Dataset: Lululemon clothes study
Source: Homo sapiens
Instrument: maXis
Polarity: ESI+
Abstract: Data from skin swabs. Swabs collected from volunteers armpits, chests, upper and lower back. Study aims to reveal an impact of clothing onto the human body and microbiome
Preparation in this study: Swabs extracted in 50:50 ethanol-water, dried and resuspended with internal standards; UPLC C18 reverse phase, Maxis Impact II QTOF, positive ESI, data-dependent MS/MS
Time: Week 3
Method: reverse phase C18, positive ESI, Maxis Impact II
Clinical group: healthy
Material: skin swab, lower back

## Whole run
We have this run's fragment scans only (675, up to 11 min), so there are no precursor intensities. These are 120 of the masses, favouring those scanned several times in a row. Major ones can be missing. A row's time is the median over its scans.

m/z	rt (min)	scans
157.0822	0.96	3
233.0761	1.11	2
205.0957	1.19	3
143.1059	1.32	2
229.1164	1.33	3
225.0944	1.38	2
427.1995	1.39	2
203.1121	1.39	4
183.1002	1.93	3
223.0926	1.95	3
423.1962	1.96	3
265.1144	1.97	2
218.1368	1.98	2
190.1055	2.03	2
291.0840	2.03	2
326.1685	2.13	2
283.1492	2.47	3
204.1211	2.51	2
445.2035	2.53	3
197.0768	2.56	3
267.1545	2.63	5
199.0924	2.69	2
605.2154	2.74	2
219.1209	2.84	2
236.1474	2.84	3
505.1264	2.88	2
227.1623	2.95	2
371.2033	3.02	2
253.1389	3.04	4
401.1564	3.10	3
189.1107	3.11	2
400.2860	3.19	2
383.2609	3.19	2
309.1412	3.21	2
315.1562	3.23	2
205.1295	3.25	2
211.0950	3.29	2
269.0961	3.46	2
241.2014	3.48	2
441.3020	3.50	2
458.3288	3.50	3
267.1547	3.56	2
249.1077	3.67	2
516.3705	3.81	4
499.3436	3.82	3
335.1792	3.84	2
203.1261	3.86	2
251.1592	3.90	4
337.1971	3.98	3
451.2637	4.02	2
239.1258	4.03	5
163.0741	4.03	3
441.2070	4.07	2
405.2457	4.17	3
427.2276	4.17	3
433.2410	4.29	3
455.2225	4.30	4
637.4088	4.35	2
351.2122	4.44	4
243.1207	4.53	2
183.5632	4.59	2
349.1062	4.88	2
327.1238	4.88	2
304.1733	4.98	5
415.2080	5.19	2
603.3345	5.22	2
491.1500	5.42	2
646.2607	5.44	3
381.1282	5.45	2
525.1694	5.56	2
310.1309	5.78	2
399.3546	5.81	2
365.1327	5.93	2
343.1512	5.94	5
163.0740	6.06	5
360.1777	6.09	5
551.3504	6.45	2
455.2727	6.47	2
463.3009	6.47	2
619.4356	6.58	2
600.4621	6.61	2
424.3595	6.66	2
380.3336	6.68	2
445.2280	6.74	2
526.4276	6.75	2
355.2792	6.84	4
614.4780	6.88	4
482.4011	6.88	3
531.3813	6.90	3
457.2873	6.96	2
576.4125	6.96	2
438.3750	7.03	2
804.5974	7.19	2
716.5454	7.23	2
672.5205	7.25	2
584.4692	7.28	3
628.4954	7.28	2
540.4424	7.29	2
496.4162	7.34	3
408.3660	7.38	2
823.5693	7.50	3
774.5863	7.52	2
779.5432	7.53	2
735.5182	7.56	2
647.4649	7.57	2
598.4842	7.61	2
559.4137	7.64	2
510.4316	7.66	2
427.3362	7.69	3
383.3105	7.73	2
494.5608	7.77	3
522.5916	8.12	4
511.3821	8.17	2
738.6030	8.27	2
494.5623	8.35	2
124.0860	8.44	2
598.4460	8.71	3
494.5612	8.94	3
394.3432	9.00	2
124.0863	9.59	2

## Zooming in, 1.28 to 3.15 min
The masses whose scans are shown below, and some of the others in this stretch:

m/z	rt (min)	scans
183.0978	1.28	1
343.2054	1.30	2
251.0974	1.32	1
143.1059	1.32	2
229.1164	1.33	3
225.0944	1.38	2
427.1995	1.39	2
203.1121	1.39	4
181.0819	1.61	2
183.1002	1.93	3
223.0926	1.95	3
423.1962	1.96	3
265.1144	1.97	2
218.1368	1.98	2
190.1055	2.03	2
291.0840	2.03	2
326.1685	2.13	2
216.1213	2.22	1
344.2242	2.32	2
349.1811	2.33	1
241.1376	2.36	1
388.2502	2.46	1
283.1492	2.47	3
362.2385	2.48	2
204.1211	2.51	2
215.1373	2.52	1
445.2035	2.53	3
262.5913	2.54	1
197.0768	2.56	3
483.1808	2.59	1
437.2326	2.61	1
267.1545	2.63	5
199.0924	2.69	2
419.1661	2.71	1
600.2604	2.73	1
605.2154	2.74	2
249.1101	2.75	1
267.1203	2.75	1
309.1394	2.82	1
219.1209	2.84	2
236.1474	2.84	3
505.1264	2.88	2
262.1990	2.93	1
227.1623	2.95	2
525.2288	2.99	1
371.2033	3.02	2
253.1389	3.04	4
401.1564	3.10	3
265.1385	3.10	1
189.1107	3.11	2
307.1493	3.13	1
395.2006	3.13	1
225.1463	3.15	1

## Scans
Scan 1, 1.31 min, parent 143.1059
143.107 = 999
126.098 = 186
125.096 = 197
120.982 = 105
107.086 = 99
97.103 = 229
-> Ion C8H15O2+, likely [M+H]+ of C8H14O2; structure open.
Possible structures for C8H14O2 [M+H]+ (probability):
- 0.16 CCCC1CCCC(=O)O1
- 0.06 gamma-Octanolactone, CCCCC1CCC(=O)O1
- 0.78 not listed
Annotated peaks:
- 97.103 C7H13+
- 107.086 C8H11+
- 125.096 C8H13O+
- 143.107 precursor

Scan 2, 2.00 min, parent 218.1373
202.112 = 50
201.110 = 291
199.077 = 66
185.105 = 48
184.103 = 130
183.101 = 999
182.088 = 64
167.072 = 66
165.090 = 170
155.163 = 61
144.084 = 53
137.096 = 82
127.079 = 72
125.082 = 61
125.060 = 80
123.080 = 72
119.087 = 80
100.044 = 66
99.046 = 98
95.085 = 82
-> Ion C10H20NO4+, likely [M+NH4]+ of C10H16O4; structure open.
Possible structures for C10H16O4 [M+NH4]+ (probability):
- 0.32 6,9-dioxo-decanoic acid, CC(=O)CCC(=O)CCCCC(=O)O
- 0.05 2-[1-(carboxymethyl)cyclohexyl]acetic acid, O=C(O)CC1(CC(=O)O)CCCCC1
- 0.63 not listed
Annotated peaks:
- 95.085 C7H11+
- 119.087 C9H11+
- 123.080 C8H11O+
- 125.060 C7H9O2+
- 137.096 C9H13O+
- 165.090 C10H13O2+
- 183.101 C10H15O3+

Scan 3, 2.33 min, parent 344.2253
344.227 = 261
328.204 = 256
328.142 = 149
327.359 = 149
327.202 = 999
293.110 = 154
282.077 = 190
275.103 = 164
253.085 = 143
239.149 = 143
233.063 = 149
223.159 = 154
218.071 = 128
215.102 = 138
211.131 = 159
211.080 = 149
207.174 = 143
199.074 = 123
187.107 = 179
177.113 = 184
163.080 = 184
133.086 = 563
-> Tentative composition C14H34NO8+. A better scan would help confirm this. Some main peaks are unassigned, so the spectrum may be mixed.

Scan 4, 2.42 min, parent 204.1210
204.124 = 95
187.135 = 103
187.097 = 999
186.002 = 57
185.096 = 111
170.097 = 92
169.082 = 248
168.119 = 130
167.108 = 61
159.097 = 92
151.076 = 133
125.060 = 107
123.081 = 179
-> Ion C9H18NO4+, likely [M+NH4]+ of C9H14O4; structure open. A better scan would help confirm this.
Possible structures for C9H14O4 [M+NH4]+ (probability):
- 0.11 5-(2-Methylpropyl)tetrahydro-2-oxo-3-furancarboxylic acid, CC(C)CC1CC(C(=O)O)C(=O)O1
- 0.04 5-Butyltetrahydro-2-oxo-3-furancarboxylic acid, CCCCC1CC(C(=O)O)C(=O)O1
- 0.03 3-(Carboxymethyl)-2,2-dimethylcyclobutanecarboxylic acid, CC1(C)C(CC(=O)O)CC1C(=O)O
- 0.03 4-butyl-5-oxooxolane-2-carboxylic acid, CCCCC1CC(C(=O)O)OC1=O
- 0.79 not listed
Annotated peaks:
- 123.081 C8H11O+
- 125.060 C7H9O2+
- 151.076 C9H11O2+
- 187.097 C9H15O4+
- 204.124 precursor

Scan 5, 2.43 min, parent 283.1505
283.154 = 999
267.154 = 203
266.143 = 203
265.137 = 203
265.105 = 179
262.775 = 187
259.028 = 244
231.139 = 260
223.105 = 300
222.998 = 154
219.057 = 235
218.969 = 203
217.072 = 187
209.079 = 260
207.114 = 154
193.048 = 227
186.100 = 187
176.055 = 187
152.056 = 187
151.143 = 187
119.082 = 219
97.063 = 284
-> Tentative composition C15H23O5+. A better scan would help confirm this. Some main peaks are unassigned, so the spectrum may be mixed.

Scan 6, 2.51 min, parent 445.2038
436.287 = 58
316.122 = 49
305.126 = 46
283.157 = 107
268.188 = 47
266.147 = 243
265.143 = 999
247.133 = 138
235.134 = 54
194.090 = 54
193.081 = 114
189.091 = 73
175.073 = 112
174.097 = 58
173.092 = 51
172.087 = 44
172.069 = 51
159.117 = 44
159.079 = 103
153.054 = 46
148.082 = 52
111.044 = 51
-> Likely dihydrophaseic acid 4-O-glucoside, CC(C=CC1(O)C2(C)COC1(C)CC(OC1OC(CO)C(O)C(O)C1O)C2)=CC(=O)O or a close isomer (C21H32O10, [M+H]+).
Annotated peaks:
- 111.044 C6H7O2+
- 153.054 C8H9O3+
- 159.079 C11H11O+
- 159.117 C12H15+
- 189.091 C12H13O2+
- 235.134 C14H19O3+
- 247.133 C15H19O3+
- 265.143 C15H21O4+
- 283.157 C15H23O5+
- 305.126 C13H21O8+

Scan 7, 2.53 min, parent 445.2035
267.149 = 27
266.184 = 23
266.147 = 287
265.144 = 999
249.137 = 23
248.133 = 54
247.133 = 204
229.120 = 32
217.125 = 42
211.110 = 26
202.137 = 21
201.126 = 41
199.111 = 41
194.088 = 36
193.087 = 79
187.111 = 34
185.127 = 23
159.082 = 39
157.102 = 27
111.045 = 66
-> Level 3: C21H32O10 | [M+H]+ | CC(C=CC1(O)C2(C)COC1(C)CC(OC1OC(CO)C(O)C(O)C1O)C2)=CC(=O)O or isomer. Class: Lipids and lipid-like molecules / Prenol lipids.
Annotated peaks:
- 111.045 C6H7O2+
- 187.111 C13H15O+
- 193.087 C11H13O3+
- 199.111 C14H15O+
- 211.110 C15H15O+
- 229.120 C15H17O2+
- 247.133 C15H19O3+
- 265.144 C15H21O4+

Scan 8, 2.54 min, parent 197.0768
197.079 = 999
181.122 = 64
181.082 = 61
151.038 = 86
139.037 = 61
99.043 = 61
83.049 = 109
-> Tentative composition C8H14NaO4+. A better scan would help confirm this.
Annotated peaks:
- 83.049 C5H7O+
- 151.038 C6H8NaO3+
- 197.079 precursor

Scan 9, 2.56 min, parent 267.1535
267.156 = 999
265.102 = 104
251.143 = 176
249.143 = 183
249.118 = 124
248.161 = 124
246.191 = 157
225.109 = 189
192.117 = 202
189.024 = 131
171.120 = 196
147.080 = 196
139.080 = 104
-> Tentative composition C13H24NaO4+. A better scan would help confirm this.

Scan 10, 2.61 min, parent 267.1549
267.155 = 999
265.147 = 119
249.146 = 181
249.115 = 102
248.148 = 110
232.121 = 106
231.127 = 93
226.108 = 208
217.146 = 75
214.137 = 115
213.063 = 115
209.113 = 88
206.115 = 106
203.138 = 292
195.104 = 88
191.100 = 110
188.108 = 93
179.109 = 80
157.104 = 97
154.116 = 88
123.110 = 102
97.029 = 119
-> Tentative composition C13H24NaO4+. A better scan would help confirm this.

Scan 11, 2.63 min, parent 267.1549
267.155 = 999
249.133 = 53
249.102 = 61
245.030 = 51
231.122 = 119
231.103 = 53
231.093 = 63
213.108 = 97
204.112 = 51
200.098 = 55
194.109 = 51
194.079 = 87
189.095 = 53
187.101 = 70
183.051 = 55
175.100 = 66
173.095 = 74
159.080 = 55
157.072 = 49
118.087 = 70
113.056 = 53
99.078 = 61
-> Tentative composition C13H24NaO4+. A better scan would help confirm this.

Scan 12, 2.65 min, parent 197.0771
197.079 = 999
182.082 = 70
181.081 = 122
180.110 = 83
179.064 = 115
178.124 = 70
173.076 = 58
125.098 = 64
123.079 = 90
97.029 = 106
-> The ion is C8H14NaO4+. This ion alone may not settle the call.

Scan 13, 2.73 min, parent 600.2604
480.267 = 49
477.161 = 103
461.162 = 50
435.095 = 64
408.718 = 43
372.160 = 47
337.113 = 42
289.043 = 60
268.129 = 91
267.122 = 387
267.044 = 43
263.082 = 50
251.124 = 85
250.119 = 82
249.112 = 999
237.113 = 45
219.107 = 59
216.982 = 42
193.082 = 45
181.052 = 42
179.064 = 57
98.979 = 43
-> [M+NH4]+ of C28H38O13; a weak lead is Lyoniresinol 9'-glucoside, COc1cc(C2c3c(cc(OC)c(O)c3OC)CC(CO)C2COC2OC(CO)C(O)C(O)C2O)cc(OC)c1O or something close to it. Class: Lignan glycosides.
Annotated peaks:
- 237.113 C13H17O4+
- 249.112 C14H17O4+
- 267.122 C14H19O5+
- 337.113 C13H21O10+
- 461.162 C20H29O12+
- 477.161 C20H29O13+

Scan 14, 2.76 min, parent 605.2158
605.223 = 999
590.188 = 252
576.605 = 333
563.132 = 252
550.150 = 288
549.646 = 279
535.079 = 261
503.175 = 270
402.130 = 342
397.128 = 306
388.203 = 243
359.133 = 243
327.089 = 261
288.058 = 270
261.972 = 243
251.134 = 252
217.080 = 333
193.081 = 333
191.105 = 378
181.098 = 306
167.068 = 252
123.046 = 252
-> Appears at about the same time as scan 13, and the two masses fit one molecule, C28H38O13, as [M+NH4]+ there and [M+Na]+ here. [M+Na]+ of C28H38O13; a weak lead is Lyoniresinol 9'-glucoside, COc1cc(C2c3c(cc(OC)c(O)c3OC)CC(CO)C2COC2OC(CO)C(O)C(O)C2O)cc(OC)c1O or something close to it. A better scan would help confirm this.
Annotated peaks:
- 123.046 C7H7O2+
- 167.068 C7H12NaO3+
- 193.081 C9H14NaO3+
- 605.223 precursor

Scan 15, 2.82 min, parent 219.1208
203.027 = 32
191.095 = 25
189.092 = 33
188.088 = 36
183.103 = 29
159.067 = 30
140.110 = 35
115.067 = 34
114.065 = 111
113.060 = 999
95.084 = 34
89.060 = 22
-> Ion C10H19O5+, likely [M+H]+ of C10H18O5; structure open. A better scan would help confirm this.
Annotated peaks:
- 113.060 C6H9O2+

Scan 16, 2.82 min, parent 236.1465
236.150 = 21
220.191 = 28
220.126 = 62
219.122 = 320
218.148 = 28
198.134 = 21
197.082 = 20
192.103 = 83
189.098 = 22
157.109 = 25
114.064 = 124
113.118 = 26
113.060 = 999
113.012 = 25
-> Elutes with scan 15, and the two masses fit one molecule, C10H18O5, as [M+H]+ there and [M+NH4]+ here. So this ion is probably C10H22NO5+.
Annotated peaks:
- 113.060 C6H9O2+
- 219.122 C10H19O5+
- 236.150 precursor

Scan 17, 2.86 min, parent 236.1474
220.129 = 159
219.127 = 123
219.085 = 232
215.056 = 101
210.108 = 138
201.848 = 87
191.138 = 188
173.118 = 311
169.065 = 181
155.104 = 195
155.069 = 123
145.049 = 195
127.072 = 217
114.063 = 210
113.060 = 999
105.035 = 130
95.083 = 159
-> Elutes with scan 15, and together they fit one molecule, C10H18O5, as [M+H]+ there and [M+NH4]+ here. So this ion is probably C10H22NO5+.

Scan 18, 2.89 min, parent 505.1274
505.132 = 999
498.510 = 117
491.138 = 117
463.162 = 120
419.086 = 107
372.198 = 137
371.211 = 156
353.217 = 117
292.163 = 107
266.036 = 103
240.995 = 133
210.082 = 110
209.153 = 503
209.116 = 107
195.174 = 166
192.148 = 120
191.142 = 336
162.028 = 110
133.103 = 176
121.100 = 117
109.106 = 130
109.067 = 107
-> Tentative composition C22H26NaO12+. This ion alone may not settle the call.

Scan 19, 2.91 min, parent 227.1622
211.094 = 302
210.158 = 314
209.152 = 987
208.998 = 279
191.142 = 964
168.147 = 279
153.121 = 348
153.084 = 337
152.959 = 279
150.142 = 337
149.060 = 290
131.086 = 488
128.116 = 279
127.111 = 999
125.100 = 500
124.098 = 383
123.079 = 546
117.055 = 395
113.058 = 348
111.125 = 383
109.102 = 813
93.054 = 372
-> Tentative composition C13H23O3+.
Annotated peaks:
- 93.054 C3H9O3+
- 109.102 C8H13+
- 113.058 C6H9O2+
- 117.055 C5H9O3+
- 123.079 C8H11O+
- 127.111 C8H15O+
- 131.086 C10H11+
- 191.142 C13H19O+
- 209.152 C13H21O2+

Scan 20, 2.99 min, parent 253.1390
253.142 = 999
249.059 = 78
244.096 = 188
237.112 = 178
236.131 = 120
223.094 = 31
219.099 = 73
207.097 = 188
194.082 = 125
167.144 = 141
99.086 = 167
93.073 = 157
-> Tentative composition C12H22NaO4+. A better scan would help confirm this.

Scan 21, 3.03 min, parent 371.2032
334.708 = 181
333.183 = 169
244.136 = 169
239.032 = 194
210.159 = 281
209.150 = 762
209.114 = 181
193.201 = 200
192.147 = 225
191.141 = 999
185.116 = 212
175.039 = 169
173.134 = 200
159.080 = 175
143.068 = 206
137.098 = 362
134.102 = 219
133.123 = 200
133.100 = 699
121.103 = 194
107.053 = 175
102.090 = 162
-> The ion is C19H31O7+. A better scan would help confirm this. Some main peaks are unassigned, so the spectrum may be mixed.

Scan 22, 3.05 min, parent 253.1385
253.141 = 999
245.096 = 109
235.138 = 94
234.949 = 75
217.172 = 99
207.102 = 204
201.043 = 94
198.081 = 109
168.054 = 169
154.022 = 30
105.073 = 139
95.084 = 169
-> Tentative composition C12H22NaO4+. A better scan would help confirm this.

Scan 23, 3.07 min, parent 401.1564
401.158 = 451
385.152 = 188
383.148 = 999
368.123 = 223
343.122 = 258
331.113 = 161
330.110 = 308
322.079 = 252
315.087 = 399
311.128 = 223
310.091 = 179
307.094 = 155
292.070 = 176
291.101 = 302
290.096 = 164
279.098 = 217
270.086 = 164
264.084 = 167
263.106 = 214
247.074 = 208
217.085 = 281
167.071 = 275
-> [M+H-H2O]+ of C22H26O8; best candidate, uncertain: syringaresinol, COc1cc(C2OCC3C(c4cc(OC)c(O)c(OC)c4)OCC23)cc(OC)c1O.
Possible structures for C22H26O8 [M+H-H2O]+ (probability):
- 0.52 syringaresinol, COc1cc(C2OCC3C(c4cc(OC)c(O)c(OC)c4)OCC23)cc(OC)c1O
- 0.48 not listed
Annotated peaks:
- 167.071 C9H11O3+
- 217.085 C13H13O3+
- 263.106 C18H15O2+
- 279.098 C18H15O3+
- 291.101 C19H15O3+
- 307.094 C19H15O4+
- 311.128 C19H19O4+
- 315.087 C17H15O6+
- 383.148 C22H23O6+
- 401.158 precursor

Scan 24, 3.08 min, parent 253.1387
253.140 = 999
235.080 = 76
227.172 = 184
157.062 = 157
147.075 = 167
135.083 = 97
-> Tentative composition C12H22NaO4+. A better scan would help confirm this.

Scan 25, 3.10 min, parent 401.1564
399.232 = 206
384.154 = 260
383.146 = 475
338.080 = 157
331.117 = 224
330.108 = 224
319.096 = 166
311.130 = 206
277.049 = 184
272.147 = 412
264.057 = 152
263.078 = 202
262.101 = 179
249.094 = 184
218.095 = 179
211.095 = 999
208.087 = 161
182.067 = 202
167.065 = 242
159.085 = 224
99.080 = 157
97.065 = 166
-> Tentative composition C22H25O7+. A better scan would help confirm this.
Annotated peaks:
- 97.065 C6H9O+
- 99.080 C6H11O+
- 211.095 C11H15O4+
- 249.094 C17H13O2+
- 311.130 C19H19O4+
- 319.096 C20H15O4+
- 331.117 C18H19O6+
- 383.146 C22H23O6+

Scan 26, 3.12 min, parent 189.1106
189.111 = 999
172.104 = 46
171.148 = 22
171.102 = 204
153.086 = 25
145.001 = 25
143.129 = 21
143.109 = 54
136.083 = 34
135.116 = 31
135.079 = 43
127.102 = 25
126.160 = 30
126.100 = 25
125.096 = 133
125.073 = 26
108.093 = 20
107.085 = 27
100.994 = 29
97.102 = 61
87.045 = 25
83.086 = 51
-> [M+H]+ of C9H16O4; best candidate, uncertain: Azelaic acid, O=C(O)CCCCCCCC(=O)O. Class: Fatty Acyls.
Possible structures for C9H16O4 [M+H]+ (probability):
- 0.67 Azelaic acid, O=C(O)CCCCCCCC(=O)O
- 0.33 not listed
Annotated peaks:
- 83.086 C6H11+
- 87.045 C4H7O2+
- 97.102 C7H13+
- 107.085 C8H11+
- 125.096 C8H13O+
- 135.079 C9H11O+
- 143.109 C8H15O2+
- 171.102 C9H15O3+
- 189.111 precursor

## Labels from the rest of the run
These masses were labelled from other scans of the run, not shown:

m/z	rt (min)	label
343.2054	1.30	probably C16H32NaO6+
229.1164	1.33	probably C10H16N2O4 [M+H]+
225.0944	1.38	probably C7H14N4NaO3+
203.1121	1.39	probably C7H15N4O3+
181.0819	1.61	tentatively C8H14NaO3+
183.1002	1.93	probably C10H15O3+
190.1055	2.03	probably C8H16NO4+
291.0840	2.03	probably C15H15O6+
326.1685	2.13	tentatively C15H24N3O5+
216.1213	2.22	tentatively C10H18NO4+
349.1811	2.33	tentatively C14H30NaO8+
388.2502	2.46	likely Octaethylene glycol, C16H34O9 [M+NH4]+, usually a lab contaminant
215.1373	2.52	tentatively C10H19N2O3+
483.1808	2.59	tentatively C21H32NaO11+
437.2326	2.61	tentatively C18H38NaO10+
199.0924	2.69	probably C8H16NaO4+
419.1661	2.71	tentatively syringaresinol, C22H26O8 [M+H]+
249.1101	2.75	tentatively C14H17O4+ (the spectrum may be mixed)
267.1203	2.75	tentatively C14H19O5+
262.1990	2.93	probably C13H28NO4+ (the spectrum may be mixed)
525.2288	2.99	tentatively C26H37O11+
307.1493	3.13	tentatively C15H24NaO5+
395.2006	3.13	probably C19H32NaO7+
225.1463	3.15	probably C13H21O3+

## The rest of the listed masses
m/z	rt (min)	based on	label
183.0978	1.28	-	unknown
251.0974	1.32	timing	probably [M+Na]+ of the molecule that gives 229.1164 (C10H16N2O4)
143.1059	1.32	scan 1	probably C8H14O2 [M+H]+
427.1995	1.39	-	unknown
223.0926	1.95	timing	probably [M+Na]+ of the molecule that gives 218.1368 (C10H16O4)
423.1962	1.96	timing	probably [2M+Na]+ of the molecule that gives 218.1368 (C10H16O4)
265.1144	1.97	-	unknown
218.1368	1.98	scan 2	probably C10H16O4 [M+NH4]+
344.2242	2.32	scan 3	tentatively C14H34NO8+ (the spectrum may be mixed)
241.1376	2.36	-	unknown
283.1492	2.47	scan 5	tentatively C15H23O5+ (the spectrum may be mixed)
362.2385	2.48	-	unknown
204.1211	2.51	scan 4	probably C9H14O4 [M+NH4]+
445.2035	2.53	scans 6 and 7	likely dihydrophaseic acid 4-O-glucoside or an isomer, C21H32O10 [M+H]+
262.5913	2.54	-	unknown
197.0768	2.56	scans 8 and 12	tentatively C8H14NaO4+
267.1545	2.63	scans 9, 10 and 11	tentatively C13H24NaO4+
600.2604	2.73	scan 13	tentatively Lyoniresinol 9'-glucoside or an isomer, C28H38O13 [M+NH4]+
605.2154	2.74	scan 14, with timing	probably [M+Na]+ of the molecule that gives 600.2604 (tentatively Lyoniresinol 9'-glucoside or an isomer)
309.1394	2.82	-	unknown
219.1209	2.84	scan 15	probably C10H18O5 [M+H]+
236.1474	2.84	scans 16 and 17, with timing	probably [M+NH4]+ of the molecule that gives 219.1209 (C10H18O5)
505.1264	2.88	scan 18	tentatively C22H26NaO12+
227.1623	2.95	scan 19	tentatively C13H23O3+
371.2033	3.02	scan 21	probably C19H31O7+ (the spectrum may be mixed)
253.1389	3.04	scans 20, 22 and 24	tentatively C12H22NaO4+
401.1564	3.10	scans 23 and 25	tentatively syringaresinol, C22H26O8 [M+H-H2O]+
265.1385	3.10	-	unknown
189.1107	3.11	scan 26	tentatively Azelaic acid, C9H16O4 [M+H]+

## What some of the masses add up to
- At 1.33 min, 2 masses probably come from one molecule, C10H16N2O4: 229.1164 [M+H]+ and 251.0974 [M+Na]+.
- At 1.98 min, 3 masses probably come from one molecule, C10H16O4: 218.1368 [M+NH4]+, 223.0926 [M+Na]+ and 423.1962 [2M+Na]+.
- At 2.73 min, 2 masses probably come from one molecule, tentatively Lyoniresinol 9'-glucoside or an isomer (C28H38O13): 600.2604 [M+NH4]+ and 605.2154 [M+Na]+.
- At 2.84 min, 2 masses probably come from one molecule, C10H18O5: 219.1209 [M+H]+ and 236.1474 [M+NH4]+.